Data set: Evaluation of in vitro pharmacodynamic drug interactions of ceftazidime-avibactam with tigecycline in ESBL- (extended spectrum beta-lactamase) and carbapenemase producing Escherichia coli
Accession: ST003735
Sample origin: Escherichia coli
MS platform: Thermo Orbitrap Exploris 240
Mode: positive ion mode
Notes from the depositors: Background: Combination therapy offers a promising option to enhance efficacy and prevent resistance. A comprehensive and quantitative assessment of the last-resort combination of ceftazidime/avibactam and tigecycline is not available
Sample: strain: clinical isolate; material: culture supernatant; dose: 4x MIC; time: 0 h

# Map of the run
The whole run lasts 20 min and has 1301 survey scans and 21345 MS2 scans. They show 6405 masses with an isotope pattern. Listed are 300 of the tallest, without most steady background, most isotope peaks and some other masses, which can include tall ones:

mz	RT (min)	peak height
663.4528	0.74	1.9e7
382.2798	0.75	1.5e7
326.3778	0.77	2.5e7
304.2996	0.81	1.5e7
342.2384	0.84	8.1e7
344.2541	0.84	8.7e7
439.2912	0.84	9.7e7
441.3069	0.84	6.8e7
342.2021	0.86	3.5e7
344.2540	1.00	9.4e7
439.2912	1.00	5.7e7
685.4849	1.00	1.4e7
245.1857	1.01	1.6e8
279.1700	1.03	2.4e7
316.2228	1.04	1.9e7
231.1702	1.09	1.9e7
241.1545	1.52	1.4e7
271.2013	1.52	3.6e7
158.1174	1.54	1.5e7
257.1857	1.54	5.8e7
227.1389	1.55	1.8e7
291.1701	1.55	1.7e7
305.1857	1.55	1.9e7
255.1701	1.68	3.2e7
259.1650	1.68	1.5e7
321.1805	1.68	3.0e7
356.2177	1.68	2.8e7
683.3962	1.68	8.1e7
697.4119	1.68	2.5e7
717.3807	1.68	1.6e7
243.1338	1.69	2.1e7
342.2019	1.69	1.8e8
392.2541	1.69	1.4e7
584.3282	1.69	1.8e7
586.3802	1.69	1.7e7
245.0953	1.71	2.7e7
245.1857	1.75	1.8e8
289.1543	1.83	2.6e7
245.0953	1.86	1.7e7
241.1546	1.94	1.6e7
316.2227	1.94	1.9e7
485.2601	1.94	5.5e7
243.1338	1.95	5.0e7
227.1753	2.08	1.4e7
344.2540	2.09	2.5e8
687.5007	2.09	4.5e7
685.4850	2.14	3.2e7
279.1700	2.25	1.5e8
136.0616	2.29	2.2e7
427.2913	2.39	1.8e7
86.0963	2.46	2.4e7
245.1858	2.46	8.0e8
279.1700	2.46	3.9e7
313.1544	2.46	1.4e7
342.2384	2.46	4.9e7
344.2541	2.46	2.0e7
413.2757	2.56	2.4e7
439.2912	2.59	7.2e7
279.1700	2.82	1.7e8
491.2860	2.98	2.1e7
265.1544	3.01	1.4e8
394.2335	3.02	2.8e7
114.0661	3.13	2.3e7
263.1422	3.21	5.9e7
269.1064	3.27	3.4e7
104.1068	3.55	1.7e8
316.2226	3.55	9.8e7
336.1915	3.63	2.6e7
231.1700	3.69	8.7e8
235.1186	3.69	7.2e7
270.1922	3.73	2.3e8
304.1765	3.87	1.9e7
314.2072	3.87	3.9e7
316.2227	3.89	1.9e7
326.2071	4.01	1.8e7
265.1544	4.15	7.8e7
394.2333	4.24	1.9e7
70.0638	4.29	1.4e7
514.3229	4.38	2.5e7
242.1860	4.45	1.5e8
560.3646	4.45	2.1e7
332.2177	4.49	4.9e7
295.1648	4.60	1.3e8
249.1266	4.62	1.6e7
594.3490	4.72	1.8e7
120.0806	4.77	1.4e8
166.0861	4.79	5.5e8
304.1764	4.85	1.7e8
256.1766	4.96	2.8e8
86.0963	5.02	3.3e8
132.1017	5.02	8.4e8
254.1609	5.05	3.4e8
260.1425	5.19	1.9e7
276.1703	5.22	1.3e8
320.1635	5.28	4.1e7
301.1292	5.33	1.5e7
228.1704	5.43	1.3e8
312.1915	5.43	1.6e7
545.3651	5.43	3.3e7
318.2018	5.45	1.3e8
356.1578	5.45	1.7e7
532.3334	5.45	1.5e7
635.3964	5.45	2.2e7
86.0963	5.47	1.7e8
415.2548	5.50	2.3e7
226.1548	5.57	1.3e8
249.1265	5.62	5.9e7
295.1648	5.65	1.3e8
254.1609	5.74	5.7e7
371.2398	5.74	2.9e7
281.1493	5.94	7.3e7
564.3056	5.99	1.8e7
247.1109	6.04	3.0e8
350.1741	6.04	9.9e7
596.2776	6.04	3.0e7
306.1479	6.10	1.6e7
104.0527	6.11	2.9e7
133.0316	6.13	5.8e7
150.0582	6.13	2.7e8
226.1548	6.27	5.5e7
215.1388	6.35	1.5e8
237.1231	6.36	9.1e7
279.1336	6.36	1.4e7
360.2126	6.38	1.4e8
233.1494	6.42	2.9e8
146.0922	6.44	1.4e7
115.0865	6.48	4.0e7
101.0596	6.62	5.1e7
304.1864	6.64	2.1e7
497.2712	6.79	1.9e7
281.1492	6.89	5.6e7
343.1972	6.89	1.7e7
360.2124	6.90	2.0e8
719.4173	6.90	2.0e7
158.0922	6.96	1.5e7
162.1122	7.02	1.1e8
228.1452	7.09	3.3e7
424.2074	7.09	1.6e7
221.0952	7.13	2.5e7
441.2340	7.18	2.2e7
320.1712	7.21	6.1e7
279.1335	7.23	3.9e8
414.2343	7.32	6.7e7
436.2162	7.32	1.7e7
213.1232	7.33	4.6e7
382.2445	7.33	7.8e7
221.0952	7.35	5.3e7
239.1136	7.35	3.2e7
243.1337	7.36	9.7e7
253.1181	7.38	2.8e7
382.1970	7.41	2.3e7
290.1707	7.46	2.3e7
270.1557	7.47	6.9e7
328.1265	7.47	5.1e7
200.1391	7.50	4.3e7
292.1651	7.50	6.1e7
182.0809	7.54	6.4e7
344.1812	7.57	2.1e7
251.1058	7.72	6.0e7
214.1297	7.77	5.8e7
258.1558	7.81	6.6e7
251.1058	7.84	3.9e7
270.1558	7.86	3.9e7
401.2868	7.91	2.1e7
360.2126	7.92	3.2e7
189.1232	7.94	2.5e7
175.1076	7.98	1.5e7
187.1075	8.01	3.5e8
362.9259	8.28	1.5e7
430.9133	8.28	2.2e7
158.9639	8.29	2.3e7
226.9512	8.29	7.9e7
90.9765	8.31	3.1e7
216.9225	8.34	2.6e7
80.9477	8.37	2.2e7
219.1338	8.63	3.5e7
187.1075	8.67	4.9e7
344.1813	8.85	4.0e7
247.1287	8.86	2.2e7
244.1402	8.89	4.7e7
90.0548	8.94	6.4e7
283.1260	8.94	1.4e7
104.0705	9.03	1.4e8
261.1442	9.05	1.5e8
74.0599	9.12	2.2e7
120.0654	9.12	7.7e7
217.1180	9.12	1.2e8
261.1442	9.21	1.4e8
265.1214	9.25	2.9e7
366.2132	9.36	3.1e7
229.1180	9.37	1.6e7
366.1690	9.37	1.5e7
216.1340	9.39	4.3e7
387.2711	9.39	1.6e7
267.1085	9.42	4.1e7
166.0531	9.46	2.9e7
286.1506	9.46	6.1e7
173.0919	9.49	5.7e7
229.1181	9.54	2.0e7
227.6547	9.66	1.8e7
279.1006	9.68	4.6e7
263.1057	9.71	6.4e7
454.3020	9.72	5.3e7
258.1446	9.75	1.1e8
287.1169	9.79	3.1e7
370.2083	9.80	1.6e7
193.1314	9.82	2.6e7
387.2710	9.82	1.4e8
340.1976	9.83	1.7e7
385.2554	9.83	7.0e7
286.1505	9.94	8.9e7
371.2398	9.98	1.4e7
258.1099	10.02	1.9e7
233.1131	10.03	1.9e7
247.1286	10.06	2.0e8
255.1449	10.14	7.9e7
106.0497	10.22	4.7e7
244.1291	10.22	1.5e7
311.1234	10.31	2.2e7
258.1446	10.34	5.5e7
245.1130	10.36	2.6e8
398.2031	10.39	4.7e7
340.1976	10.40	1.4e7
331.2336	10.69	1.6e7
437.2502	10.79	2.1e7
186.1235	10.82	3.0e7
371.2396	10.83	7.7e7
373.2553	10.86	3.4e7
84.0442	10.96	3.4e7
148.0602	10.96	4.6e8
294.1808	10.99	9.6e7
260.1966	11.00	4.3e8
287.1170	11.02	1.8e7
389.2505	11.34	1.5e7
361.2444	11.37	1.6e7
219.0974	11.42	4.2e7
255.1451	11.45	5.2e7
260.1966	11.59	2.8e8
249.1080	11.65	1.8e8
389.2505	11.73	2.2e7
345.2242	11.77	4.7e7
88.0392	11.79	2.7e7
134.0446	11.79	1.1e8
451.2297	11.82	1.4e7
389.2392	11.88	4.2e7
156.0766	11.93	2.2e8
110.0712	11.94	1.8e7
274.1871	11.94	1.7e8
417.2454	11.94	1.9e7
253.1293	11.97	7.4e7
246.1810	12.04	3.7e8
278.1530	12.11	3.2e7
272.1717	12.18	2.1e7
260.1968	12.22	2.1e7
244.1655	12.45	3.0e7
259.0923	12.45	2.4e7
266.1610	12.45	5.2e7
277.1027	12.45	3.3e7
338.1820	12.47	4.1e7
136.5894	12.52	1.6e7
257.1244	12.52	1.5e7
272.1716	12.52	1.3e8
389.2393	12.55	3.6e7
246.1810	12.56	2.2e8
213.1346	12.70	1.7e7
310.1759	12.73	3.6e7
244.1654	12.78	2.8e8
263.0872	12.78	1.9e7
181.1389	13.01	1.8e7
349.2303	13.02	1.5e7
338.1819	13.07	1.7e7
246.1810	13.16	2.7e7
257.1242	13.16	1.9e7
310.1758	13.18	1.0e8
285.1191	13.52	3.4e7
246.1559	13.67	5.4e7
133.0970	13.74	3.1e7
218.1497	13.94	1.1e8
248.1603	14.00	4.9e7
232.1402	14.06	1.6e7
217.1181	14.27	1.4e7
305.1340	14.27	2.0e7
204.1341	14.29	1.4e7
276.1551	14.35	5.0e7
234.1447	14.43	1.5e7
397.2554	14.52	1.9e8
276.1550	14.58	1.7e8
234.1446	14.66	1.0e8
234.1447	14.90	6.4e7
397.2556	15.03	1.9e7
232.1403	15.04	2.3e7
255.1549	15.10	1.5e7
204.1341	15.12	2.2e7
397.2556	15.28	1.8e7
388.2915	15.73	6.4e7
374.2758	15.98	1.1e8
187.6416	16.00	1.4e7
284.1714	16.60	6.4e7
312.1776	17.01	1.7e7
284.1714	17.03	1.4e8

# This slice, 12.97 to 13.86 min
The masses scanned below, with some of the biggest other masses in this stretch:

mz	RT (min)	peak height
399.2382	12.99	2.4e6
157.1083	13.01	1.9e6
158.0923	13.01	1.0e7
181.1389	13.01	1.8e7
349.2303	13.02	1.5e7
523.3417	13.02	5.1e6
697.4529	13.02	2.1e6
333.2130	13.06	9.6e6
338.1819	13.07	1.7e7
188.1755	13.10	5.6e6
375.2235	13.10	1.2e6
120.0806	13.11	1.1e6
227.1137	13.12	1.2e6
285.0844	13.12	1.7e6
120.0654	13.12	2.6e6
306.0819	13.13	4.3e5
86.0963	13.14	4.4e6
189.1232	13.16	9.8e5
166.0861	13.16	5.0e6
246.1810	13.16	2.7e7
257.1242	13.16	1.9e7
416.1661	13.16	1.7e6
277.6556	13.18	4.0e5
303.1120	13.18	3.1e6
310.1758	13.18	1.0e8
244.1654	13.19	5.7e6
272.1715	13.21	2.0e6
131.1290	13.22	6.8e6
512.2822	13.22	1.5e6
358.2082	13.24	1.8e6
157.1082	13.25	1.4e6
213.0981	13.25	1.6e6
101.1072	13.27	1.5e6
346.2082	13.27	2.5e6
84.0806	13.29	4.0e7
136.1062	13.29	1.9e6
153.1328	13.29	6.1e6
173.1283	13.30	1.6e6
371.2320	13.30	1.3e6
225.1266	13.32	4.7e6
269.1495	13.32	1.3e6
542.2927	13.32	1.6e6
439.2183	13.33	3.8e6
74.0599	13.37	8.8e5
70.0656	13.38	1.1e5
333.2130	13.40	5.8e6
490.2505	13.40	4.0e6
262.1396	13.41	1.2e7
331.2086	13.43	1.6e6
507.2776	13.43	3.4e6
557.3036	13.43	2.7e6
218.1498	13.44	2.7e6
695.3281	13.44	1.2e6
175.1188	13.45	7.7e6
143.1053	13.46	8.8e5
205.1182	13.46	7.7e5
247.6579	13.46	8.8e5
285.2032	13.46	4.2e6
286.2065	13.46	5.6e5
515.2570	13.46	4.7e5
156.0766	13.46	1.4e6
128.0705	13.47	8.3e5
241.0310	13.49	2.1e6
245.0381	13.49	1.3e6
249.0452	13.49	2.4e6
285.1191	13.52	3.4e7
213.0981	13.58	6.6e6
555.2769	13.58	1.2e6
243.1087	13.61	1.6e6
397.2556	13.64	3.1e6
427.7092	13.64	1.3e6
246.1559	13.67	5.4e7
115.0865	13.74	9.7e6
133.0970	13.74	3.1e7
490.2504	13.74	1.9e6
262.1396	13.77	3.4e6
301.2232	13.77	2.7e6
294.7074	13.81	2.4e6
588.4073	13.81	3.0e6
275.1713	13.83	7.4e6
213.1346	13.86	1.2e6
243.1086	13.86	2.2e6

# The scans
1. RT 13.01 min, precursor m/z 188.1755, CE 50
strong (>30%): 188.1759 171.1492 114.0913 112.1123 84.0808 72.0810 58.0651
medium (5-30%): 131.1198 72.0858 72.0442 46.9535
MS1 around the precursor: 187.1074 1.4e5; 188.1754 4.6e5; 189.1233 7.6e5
Level 2: N8-Acetylspermidine | C9H21N3O | [M+H]+ | CC(O)=NCCCCNCCCN.
Peak formulas, by exact mass:
- 58.0651 C3H8N+ (loss of C6H14N2O)
- 72.0442 C3H6NO+ (loss of C6H16N2)
- 72.0810 C4H10N+ (loss of C5H12N2O)
- 84.0808 C5H10N+ (loss of C4H12N2O)
- 112.1123 C7H14N+ (loss of C2H8N2O)
- 114.0913 C6H12NO+ (loss of C3H10N2)
- 171.1492 C9H19N2O+ (loss of NH3)
- 188.1759 precursor

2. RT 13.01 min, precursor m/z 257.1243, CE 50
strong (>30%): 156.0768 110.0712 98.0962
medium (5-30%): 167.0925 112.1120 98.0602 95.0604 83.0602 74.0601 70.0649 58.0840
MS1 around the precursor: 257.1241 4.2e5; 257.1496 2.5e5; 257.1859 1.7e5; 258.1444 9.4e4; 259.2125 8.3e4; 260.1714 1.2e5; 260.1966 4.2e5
Likely Thr-His, CC(O)C(N)C(=O)NC(Cc1cnc[nH]1)C(=O)O or a close isomer (C10H16N4O4, [M+H]+). (p = 0.71) The spectrum may be mixed.
Peak formulas, by exact mass:
- 70.0649 C4H8N+ (loss of C6H9N3O4)
- 74.0601 C3H8NO+ (loss of C7H9N3O3)
- 83.0602 C4H7N2+ (loss of C6H10N2O4)
- 95.0604 C5H7N2+ (loss of C5H10N2O4)
- 98.0602 C5H8NO+ (loss of C5H9N3O3)
- 98.0962 C6H12N+ (loss of C4H5N3O4)
- 110.0712 C5H8N3+ (loss of C5H9NO4)
- 112.1120 C7H14N+ (loss of C3H3N3O4)
- 156.0768 C6H10N3O2+ (loss of C4H7NO2)
- 167.0925 C7H11N4O+ (loss of C3H6O3)

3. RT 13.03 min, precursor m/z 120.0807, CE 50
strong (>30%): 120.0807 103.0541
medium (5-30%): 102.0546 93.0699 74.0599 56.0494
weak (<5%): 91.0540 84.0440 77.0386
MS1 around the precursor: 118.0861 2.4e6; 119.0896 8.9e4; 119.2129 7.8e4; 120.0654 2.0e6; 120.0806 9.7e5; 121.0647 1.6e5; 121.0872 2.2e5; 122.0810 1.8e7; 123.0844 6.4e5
Ion formula C8H10N+; adduct and structure open. Possibly formed in the source. (p = 1.00).
Peak formulas, by exact mass:
- 56.0494 C3H6N+ (loss of C5H4)
- 77.0386 C6H5+ (loss of C2H5N)
- 91.0540 C7H7+ (loss of CH3N)
- 93.0699 C7H9+ (loss of HCN)
- 103.0541 C8H7+ (loss of NH3)
- 120.0807 precursor

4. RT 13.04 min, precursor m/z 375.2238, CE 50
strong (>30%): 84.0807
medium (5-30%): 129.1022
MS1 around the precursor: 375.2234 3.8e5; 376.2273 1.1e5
Likely formula C16H30N4O6 ([M+H]+, ion C16H31N4O6+). (p = 0.99).
Peak formulas, by exact mass:
- 84.0807 C5H10N+
- 129.1022 C6H13N2O+
Structure candidates for C16H30N4O6 [M+H]+, most likely first:
- Lys-Glu-Val, CC(C)C(NC(=O)C(CCC(=O)O)NC(=O)C(N)CCCCN)C(=O)O, p=49%
- Glu-Lys-Val, CC(C)C(NC(=O)C(CCCCN)NC(=O)C(N)CCC(=O)O)C(=O)O, p=4%
- none of these, p=47%

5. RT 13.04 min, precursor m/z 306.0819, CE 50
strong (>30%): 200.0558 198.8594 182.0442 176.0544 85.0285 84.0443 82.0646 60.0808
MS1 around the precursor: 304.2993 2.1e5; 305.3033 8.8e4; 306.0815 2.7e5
Likely formula C11H15NO9 ([M+H]+, ion C11H16NO9+). (p = 0.75).
Peak formulas, by exact mass:
- 60.0808 C3H10N+
- 82.0646 C5H8N+
- 84.0443 C4H6NO+
- 85.0285 C4H5O2+
- 176.0544 C6H10NO5+ (loss of C5H6O4)
- 182.0442 C8H8NO4+ (loss of C3H8O5)
- 200.0558 C8H10NO5+ (loss of C3H6O4)
Structure candidates for C11H15NO9 [M+H]+, most likely first:
- CC(=O)OC(CC(=O)O)C(=O)NC(CCC(=O)O)C(=O)O (in silico), p=10%
- none of these, p=90%

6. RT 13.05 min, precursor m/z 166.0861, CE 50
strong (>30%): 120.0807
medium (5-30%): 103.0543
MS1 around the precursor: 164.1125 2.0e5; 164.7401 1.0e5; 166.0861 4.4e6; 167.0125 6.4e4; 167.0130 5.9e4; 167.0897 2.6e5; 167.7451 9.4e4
Neutral formula C9H11NO2 ([M+H]+); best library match Phenylalanine, SMILES NC(Cc1ccccc1)C(=O)O.
Peak formulas, by exact mass:
- 103.0543 C8H7+ (loss of CH5NO2)
- 120.0807 C8H10N+ (loss of CH2O2)

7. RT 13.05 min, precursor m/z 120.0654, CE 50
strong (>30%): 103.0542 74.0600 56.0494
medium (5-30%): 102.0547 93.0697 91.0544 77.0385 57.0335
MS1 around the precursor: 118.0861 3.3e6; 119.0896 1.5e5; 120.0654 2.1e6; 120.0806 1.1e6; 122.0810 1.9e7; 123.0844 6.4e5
Ion formula C4H10NO3+; adduct and structure open.

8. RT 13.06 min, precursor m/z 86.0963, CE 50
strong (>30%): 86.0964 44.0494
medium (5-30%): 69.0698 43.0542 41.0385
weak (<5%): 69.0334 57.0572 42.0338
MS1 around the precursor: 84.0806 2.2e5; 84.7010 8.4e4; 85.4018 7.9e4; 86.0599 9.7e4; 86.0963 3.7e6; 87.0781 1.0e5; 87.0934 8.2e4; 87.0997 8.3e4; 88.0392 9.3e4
Ion formula C5H12N+; adduct and structure open. (p = 1.00).
Peak formulas, by exact mass:
- 41.0385 C3H5+ (loss of C2H7N)
- 42.0338 C2H4N+ (loss of C3H8)
- 43.0542 C3H7+ (loss of C2H5N)
- 44.0494 C2H6N+ (loss of C3H6)
- 69.0698 C5H9+ (loss of NH3)
- 86.0964 precursor

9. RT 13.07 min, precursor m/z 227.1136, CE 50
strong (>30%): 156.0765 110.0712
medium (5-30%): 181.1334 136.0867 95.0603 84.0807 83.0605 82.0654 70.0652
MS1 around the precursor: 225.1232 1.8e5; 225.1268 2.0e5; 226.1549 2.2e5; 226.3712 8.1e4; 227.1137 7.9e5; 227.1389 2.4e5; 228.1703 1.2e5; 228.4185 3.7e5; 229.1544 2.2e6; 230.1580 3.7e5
Likely formula C9H14N4O3 ([M+H]+, ion C9H15N4O3+). (p = 0.99).
Peak formulas, by exact mass:
- 70.0652 C4H8N+ (loss of C5H7N3O3)
- 82.0654 C5H8N+ (loss of C4H7N3O3)
- 83.0605 C4H7N2+ (loss of C5H8N2O3)
- 84.0807 C5H10N+ (loss of C4H5N3O3)
- 95.0603 C5H7N2+ (loss of C4H8N2O3)
- 110.0712 C5H8N3+ (loss of C4H7NO3)
- 136.0867 C7H10N3+ (loss of C2H5NO3)
- 156.0765 C6H10N3O2+ (loss of C3H5NO)
Structure candidates for C9H14N4O3 [M+H]+, most likely first:
- Alanylhistidine, CC(N)C(=O)NC(Cc1cnc[nH]1)C(=O)O, p=45%
- Carnosine, NCCC(=O)NC(Cc1cnc[nH]1)C(=O)O, p=4%
- none of these, p=51%

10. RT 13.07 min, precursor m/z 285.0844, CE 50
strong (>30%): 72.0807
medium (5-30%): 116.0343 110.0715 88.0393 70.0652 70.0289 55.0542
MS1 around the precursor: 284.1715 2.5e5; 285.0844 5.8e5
Likely formula C8H17N2O7P ([M+H]+, ion C8H18N2O7P+). (p = 0.97). Class: Carboxylic acids and derivatives.
Peak formulas, by exact mass:
- 55.0542 C4H7+
- 70.0289 C3H4NO+
- 70.0652 C4H8N+
- 72.0807 C4H10N+
- 88.0393 C3H6NO2+ (loss of C5H12NO5P)
- 116.0343 C4H6NO3+ (loss of C4H12NO4P)
Structure candidates for C8H17N2O7P [M+H]+, most likely first:
- CC(C)C(N)C(=O)NC(COP(=O)(O)O)C(=O)O (in silico), p=22%
- none of these, p=78%

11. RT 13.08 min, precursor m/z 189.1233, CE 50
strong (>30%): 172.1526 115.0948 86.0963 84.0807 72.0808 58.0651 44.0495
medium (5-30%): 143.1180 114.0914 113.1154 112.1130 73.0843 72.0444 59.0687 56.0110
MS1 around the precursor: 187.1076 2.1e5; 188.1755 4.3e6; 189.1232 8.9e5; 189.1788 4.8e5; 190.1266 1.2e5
Ion formula C8H17N2O3+; adduct and structure open. Possibly formed in the source. (p = 0.96).
Peak formulas, by exact mass:
- 44.0495 C2H6N+ (loss of C6H11NO3)
- 58.0651 C3H8N+ (loss of C5H9NO3)
- 72.0444 C3H6NO+ (loss of C5H11NO2)
- 72.0808 C4H10N+ (loss of C4H7NO3)
- 84.0807 C5H10N+ (loss of C3H7NO3)
- 86.0963 C5H12N+ (loss of C3H5NO3)
- 114.0914 C6H12NO+ (loss of C2H5NO2)
- 143.1180 C7H15N2O+ (loss of CH2O2)

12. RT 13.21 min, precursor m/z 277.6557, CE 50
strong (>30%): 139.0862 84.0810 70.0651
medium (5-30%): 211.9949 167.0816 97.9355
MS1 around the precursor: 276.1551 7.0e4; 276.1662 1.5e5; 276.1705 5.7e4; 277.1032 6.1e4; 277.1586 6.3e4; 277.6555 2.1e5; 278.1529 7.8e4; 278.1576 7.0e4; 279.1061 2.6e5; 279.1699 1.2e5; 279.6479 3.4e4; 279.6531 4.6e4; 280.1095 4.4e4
Low-mass fragments fit 70.0651 C4H8N+. Commonly read as 70.0651 (proline immonium), though other structures fit. No formula scored well. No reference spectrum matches.

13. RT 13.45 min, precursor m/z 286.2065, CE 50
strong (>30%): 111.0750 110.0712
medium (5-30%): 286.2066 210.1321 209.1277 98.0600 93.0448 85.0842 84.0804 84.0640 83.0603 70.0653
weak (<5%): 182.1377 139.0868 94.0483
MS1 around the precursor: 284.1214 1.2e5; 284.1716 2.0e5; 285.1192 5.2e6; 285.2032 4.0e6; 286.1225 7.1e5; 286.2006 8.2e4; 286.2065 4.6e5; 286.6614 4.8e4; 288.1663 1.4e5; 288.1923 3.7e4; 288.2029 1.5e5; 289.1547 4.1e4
Low-mass fragments fit 110.0712 C5H8N3+, 84.0804 C5H10N+, 83.0603 C4H7N2+, 70.0653 C4H8N+. Commonly read as 110.0712 (histidine immonium), though other structures fit. No formula scored well. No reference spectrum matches. The spectrum may be mixed.

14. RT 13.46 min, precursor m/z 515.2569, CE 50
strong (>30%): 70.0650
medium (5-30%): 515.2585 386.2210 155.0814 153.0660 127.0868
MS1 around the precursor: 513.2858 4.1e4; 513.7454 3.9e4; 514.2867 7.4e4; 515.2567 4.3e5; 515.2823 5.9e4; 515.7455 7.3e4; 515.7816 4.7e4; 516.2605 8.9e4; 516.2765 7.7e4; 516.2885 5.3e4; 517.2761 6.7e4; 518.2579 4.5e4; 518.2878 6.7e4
Low-mass fragments fit 155.0814 C7H11N2O2+, 153.0660 C7H9N2O2+, 127.0868 C6H11N2O+, 70.0650 C4H8N+. Commonly read as 70.0650 (proline immonium), though other structures fit. No formula scored well. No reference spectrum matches.

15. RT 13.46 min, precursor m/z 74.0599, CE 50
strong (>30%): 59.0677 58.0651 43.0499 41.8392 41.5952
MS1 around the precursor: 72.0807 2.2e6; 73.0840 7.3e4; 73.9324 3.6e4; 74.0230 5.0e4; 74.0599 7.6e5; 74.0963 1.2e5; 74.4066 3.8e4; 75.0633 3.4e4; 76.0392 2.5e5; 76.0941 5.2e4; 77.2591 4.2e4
Ion formula probably C3H8NO+. Possibly formed in the source. Some main peaks are unassigned, so the spectrum may be mixed.

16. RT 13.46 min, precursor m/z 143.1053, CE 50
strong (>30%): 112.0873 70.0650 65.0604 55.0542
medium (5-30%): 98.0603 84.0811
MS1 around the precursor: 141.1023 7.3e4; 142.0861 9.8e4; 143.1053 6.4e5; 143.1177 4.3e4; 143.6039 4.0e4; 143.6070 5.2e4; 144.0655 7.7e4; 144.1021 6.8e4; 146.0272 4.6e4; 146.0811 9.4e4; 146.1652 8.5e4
Low-mass fragments fit 112.0873 C5H10N3+, 98.0603 C5H8NO+, 84.0811 C5H10N+, 70.0650 C4H8N+, 55.0542 C4H7+. Commonly read as 84.0811 (lysine or pipecolate immonium), 70.0650 (proline immonium), though other structures fit. No formula scored well. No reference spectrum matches.

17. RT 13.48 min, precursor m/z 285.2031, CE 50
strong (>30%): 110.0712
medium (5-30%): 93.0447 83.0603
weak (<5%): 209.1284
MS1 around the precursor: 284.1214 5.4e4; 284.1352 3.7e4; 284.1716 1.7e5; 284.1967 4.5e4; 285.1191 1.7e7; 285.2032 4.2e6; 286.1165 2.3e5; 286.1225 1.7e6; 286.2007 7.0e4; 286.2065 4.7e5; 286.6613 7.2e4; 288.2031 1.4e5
Candidate ion formulas, none certain: C12H25N6O2+, score 0.79. Top candidate: [M+H]+ of C12H24N6O2. Assuming C12H25N6O2+: assigned product ions: 110.0712 C5H8N3+, 93.0447 C5H5N2+, 83.0603 C4H7N2+. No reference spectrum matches. The spectrum may be mixed.

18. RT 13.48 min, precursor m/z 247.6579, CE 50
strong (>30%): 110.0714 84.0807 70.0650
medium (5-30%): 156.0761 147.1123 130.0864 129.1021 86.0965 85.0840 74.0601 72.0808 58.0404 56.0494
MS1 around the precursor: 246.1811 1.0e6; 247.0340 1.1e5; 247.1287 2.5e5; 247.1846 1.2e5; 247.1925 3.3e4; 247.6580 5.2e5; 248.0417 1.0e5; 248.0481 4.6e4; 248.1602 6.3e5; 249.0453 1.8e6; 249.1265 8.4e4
No formula scored well. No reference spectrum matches.

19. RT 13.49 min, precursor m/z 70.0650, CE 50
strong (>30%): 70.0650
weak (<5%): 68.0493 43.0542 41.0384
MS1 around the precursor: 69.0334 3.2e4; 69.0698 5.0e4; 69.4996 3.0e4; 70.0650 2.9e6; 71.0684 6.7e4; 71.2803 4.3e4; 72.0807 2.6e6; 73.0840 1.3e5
Ion formula C4H8N+; adduct and structure open. Possibly formed in the source. (p = 0.99).
Peak formulas, by exact mass:
- 41.0384 C3H5+ (loss of CH3N)
- 43.0542 C3H7+ (loss of HCN)
- 70.0650 precursor

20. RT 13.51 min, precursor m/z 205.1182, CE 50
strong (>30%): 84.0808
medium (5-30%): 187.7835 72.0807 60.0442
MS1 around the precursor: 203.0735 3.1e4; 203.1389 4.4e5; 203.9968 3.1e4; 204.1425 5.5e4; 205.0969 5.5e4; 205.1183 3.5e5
Likely formula C8H16N2O4 ([M+H]+, ion C8H17N2O4+). (p = 0.72).
Peak formulas, by exact mass:
- 60.0442 C2H6NO+ (loss of C6H11NO3)
- 72.0807 C4H10N+ (loss of C4H7NO4)
- 84.0808 C5H10N+ (loss of C3H7NO4)
Structure candidates for C8H16N2O4 [M+H]+, most likely first:
- CML - carboxymethyl lysine, NC(CCCCNCC(=O)O)C(=O)O, p=14%
- none of these, p=86%

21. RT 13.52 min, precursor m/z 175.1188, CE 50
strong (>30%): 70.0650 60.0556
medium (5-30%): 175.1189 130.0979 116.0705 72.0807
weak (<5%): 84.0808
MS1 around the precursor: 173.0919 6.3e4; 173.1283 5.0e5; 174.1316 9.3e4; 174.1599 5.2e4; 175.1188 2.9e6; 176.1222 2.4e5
[M+H]+, C6H14N4O2, N=C(N)NCCCC(N)C(=O)O, Arginine [level 2].
Peak formulas, by exact mass:
- 70.0650 C4H8N+ (loss of C2H7N3O2)
- 72.0807 C4H10N+ (loss of C2H5N3O2)
- 116.0705 C5H10NO2+ (loss of CH5N3)
- 130.0979 C5H12N3O+ (loss of CH3NO)
- 175.1189 precursor

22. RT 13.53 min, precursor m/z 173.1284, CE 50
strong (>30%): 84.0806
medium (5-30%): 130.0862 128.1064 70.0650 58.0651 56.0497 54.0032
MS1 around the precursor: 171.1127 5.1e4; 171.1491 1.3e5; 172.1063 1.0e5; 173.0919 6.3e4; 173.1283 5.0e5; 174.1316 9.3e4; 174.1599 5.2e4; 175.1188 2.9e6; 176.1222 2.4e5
Ion formula C8H17N2O2+; adduct and structure open. (p = 1.00).
Peak formulas, by exact mass:
- 56.0497 C3H6N+ (loss of C5H11NO2)
- 58.0651 C3H8N+ (loss of C5H9NO2)
- 70.0650 C4H8N+ (loss of C4H9NO2)
- 84.0806 C5H10N+ (loss of C3H7NO2)
- 128.1064 C7H14NO+ (loss of CH3NO)
- 130.0862 C6H12NO2+ (loss of C2H5N)
Structure candidates for C8H16N2O2 [M+H]+, most likely first:
- 2-amino-6-(ethylideneamino)hexanoic acid, CC=NCCCCC(N)C(=O)O, p=5%
- 6-amino-2-(ethenylamino)hexanoic acid, C=CNC(CCCCN)C(=O)O, p=4%
- NC(CCCCN1CC1)C(=O)O (in silico), p=3%
- none of these, p=88%

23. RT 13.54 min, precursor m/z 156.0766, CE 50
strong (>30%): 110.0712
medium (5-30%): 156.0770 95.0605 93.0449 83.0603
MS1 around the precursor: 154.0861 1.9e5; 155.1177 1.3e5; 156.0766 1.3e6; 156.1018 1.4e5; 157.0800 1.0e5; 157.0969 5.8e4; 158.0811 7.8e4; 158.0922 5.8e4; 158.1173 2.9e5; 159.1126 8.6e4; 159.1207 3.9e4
C6H9N3O2, seen as [M+H]+. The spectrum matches histidine, NC(Cc1cnc[nH]1)C(=O)O (MSI level 2).
Peak formulas, by exact mass:
- 83.0603 C4H7N2+ (loss of C2H3NO2)
- 93.0449 C5H5N2+ (loss of CH5NO2)
- 95.0605 C5H7N2+ (loss of CH3NO2)
- 110.0712 C5H8N3+ histidine immonium
- 156.0770 precursor

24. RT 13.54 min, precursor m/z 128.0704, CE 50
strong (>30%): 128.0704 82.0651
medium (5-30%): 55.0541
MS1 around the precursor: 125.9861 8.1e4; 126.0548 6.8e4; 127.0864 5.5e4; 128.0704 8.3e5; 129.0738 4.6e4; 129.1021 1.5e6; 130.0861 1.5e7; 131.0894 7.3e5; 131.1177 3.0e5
Ion formula C6H10NO2+; adduct and structure open. (p = 1.00).
Peak formulas, by exact mass:
- 55.0541 C4H7+ (loss of C2H3NO2)
- 82.0651 C5H8N+ (loss of CH2O2)
- 128.0704 precursor
Structure candidates, most likely first:
- O=C(O)C1=NCCCC1 as [M+H]+, p=31%
- Isoguvacine, O=C(O)C1=CCNCC1 as [M+H]+, p=7%
- O=C(O)C1CCC(O)CN1 as [M+H-H2O]+, p=4%
- 4-Methylene-proline, C=C1CNC(C(=O)O)C1 as [M+H]+, p=4%
- none of these, p=54%

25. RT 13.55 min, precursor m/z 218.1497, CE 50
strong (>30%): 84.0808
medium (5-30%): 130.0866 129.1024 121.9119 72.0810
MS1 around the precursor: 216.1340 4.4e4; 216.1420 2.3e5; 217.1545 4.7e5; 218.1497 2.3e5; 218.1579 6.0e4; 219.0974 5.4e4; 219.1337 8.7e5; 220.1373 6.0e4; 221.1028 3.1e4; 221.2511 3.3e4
Ion formula C9H20N3O3+; adduct and structure open. (p = 0.99). Class: Carboxylic acids and derivatives.
Peak formulas, by exact mass:
- 72.0810 C4H10N+ (loss of C5H10N2O3)
- 84.0808 C5H10N+ (loss of C4H10N2O3)
- 129.1024 C6H13N2O+ (loss of C3H7NO2)
- 130.0866 C6H12NO2+ (loss of C3H8N2O)

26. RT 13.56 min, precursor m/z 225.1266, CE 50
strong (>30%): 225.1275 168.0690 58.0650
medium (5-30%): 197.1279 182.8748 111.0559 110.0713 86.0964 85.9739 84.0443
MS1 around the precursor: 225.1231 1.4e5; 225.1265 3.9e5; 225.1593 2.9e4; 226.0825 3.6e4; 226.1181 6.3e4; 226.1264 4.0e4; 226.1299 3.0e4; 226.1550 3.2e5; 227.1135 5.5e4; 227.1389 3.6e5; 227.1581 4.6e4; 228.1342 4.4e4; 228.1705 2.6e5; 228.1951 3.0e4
Ion formula C8H21N2O3S+; adduct and structure open. (p = 1.00).
Peak formulas, by exact mass:
- 58.0650 C3H8N+ (loss of C5H13NO3S)
- 84.0443 C4H6NO+
- 86.0964 C5H12N+ (loss of C3H9NO3S)
- 111.0559 C5H7N2O+
- 168.0690 C5H14NO3S+ (loss of C3H7N)
- 225.1275 precursor

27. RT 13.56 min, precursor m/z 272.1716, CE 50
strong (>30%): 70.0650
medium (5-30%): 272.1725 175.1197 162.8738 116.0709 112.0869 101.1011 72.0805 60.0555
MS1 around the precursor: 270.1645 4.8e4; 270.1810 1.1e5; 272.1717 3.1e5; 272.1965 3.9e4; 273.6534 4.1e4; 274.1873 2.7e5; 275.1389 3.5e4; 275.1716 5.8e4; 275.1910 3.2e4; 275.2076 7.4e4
Likely formula C11H21N5O3 ([M+H]+, ion C11H22N5O3+). (p = 0.98).
Peak formulas, by exact mass:
- 70.0650 C4H8N+
- 72.0805 C4H10N+
- 112.0869 C5H10N3+ (loss of C6H12N2O3)
- 116.0709 C5H10NO2+ (loss of C6H12N4O)
- 175.1197 C6H15N4O2+ (loss of C5H7NO)
- 272.1725 precursor
Structure candidates for C11H21N5O3 [M+H]+, most likely first:
- NC(N)=NCCCC(N)C(=O)N1CCCC1C(=O)O, p=40%
- Prolylarginine, N=C(N)NCCCC(NC(=O)C1CCCN1)C(=O)O, p=7%
- none of these, p=53%

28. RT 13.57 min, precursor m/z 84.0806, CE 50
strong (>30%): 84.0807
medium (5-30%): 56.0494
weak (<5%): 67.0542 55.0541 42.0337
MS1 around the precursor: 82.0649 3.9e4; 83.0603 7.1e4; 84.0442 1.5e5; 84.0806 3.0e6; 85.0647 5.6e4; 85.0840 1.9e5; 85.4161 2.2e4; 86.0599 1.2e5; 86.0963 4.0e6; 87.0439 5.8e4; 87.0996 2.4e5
Ion formula C5H10N+; adduct and structure open. (p = 1.00).
Peak formulas, by exact mass:
- 42.0337 C2H4N+ (loss of C3H6)
- 55.0541 C4H7+ (loss of CH3N)
- 56.0494 C3H6N+ (loss of C2H4)
- 67.0542 C5H7+ (loss of NH3)
- 84.0807 precursor
Structure candidates, most likely first:
- Prolinol, OCC1CCCN1 as [M+H-H2O]+, p=14%
- piperidin-3-ol, OC1CCCNC1 as [M+H-H2O]+, p=10%
- Tetrahydropyridine, C1=CNCCC1 as [M+H]+, p=5%
- none of these, p=71%

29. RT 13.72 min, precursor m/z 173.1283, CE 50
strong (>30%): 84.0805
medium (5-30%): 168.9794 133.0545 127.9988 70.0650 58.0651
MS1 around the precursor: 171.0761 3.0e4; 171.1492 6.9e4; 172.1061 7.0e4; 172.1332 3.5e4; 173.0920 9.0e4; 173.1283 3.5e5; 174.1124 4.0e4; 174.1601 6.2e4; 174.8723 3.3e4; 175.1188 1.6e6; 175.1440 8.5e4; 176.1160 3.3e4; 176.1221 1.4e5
Likely formula C8H16N2O2 ([M+H]+, ion C8H17N2O2+). (p = 0.85).
Peak formulas, by exact mass:
- 58.0651 C3H8N+ (loss of C5H9NO2)
- 70.0650 C4H8N+ (loss of C4H9NO2)
- 84.0805 C5H10N+ (loss of C3H7NO2)

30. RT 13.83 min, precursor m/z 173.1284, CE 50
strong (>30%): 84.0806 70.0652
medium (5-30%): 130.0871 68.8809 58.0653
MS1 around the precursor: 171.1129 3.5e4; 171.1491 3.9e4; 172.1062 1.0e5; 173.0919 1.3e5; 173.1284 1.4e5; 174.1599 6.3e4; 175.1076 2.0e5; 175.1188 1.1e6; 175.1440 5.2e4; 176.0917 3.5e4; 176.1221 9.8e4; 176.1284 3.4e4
Likely formula C8H16N2O2 ([M+H]+, ion C8H17N2O2+). (p = 0.85).
Peak formulas, by exact mass:
- 58.0653 C3H8N+ (loss of C5H9NO2)
- 70.0652 C4H8N+ (loss of C4H9NO2)
- 84.0806 C5H10N+ (loss of C3H7NO2)
- 130.0871 C6H12NO2+ (loss of C2H5N)

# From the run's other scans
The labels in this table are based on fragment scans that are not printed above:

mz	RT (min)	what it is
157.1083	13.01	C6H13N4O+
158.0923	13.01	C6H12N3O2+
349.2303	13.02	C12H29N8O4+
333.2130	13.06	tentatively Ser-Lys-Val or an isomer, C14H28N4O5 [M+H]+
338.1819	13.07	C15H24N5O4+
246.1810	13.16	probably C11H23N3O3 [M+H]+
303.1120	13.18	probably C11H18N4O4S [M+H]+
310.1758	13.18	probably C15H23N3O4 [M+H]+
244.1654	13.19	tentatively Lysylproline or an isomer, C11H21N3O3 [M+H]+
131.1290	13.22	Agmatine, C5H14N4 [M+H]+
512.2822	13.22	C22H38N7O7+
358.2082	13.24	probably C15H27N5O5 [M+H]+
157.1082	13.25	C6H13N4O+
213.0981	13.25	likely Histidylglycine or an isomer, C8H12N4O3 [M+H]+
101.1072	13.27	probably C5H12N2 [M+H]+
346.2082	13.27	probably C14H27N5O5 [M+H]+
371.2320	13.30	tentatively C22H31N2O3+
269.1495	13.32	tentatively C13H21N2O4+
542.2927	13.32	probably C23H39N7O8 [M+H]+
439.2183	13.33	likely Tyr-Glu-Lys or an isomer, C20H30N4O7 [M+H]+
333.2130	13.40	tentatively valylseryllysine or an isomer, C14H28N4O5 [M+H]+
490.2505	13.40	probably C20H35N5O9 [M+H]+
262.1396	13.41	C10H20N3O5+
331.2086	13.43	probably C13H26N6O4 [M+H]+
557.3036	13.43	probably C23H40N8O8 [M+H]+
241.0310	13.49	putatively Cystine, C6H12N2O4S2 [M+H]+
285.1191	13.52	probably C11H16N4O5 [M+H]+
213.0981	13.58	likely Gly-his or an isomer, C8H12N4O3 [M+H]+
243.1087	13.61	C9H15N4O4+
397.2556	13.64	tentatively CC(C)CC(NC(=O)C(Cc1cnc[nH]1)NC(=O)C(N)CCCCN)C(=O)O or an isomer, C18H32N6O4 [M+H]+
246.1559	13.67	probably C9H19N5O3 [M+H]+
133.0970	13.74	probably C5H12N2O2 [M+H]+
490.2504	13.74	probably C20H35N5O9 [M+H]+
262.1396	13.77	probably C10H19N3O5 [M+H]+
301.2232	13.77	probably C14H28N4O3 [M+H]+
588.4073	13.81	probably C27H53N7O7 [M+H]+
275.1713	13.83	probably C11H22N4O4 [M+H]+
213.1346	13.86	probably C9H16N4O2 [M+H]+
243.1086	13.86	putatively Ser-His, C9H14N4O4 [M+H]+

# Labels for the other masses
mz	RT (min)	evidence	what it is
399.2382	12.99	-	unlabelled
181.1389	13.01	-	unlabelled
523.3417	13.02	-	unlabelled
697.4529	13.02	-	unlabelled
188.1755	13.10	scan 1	putatively N8-Acetylspermidine, C9H21N3O [M+H]+
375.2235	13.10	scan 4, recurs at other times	probably C16H30N4O6 [M+H]+ (perhaps background, or a peak's tail)
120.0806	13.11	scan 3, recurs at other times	C8H10N+ (perhaps background, or a peak's tail)
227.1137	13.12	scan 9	probably C9H14N4O3 [M+H]+
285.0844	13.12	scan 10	probably C8H17N2O7P [M+H]+
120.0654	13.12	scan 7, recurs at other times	probably C4H10NO3+ (perhaps background, or a peak's tail)
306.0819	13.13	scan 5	probably C11H15NO9 [M+H]+
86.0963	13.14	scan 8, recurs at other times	C5H12N+ (perhaps background, or a peak's tail)
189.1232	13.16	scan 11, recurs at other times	C8H17N2O3+ (perhaps background, or a peak's tail)
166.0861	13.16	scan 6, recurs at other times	putatively Phenylalanine, C9H11NO2 [M+H]+ (perhaps background, or a peak's tail)
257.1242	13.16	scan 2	likely Thr-His or an isomer, C10H16N4O4 [M+H]+ (the spectrum may be mixed)
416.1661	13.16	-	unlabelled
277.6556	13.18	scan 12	unlabelled
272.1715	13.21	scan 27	probably C11H21N5O3 [M+H]+
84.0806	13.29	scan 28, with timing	probably [M+H-NH3]+ of the molecule that gives 101.1072 (C5H12N2)
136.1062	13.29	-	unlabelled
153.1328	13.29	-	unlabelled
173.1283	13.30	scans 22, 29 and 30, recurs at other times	probably C8H16N2O2 [M+H]+ (perhaps background, or a peak's tail)
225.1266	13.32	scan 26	C8H21N2O3S+
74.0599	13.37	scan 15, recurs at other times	tentatively C3H8NO+ (the spectrum may be mixed) (perhaps background, or a peak's tail)
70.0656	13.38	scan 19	C4H8N+
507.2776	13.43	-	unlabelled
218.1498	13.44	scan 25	C9H20N3O3+
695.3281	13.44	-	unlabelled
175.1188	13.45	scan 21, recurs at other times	putatively Arginine, C6H14N4O2 [M+H]+ (perhaps background, or a peak's tail)
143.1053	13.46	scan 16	unlabelled
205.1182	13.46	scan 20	probably C8H16N2O4 [M+H]+
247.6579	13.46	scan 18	unlabelled
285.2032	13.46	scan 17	unlabelled
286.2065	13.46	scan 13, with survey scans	probably an isotope peak of 285.2032
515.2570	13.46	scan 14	unlabelled
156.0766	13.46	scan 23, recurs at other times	putatively histidine, C6H9N3O2 [M+H]+ (perhaps background, or a peak's tail)
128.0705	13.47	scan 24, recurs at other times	C6H10NO2+ (perhaps background, or a peak's tail)
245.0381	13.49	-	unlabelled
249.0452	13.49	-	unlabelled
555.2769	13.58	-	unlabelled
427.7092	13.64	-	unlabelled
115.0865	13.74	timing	probably [M+H-H2O]+ of the molecule that gives 133.0970 (C5H12N2O2)
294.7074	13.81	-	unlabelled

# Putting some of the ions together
- At 13.27 min, 2 masses probably come from one molecule, C5H12N2: 101.1072 [M+H]+ and 84.0806 [M+H-NH3]+.
- At 13.74 min, 2 masses probably come from one molecule, C5H12N2O2: 133.0970 [M+H]+ and 115.0865 [M+H-H2O]+.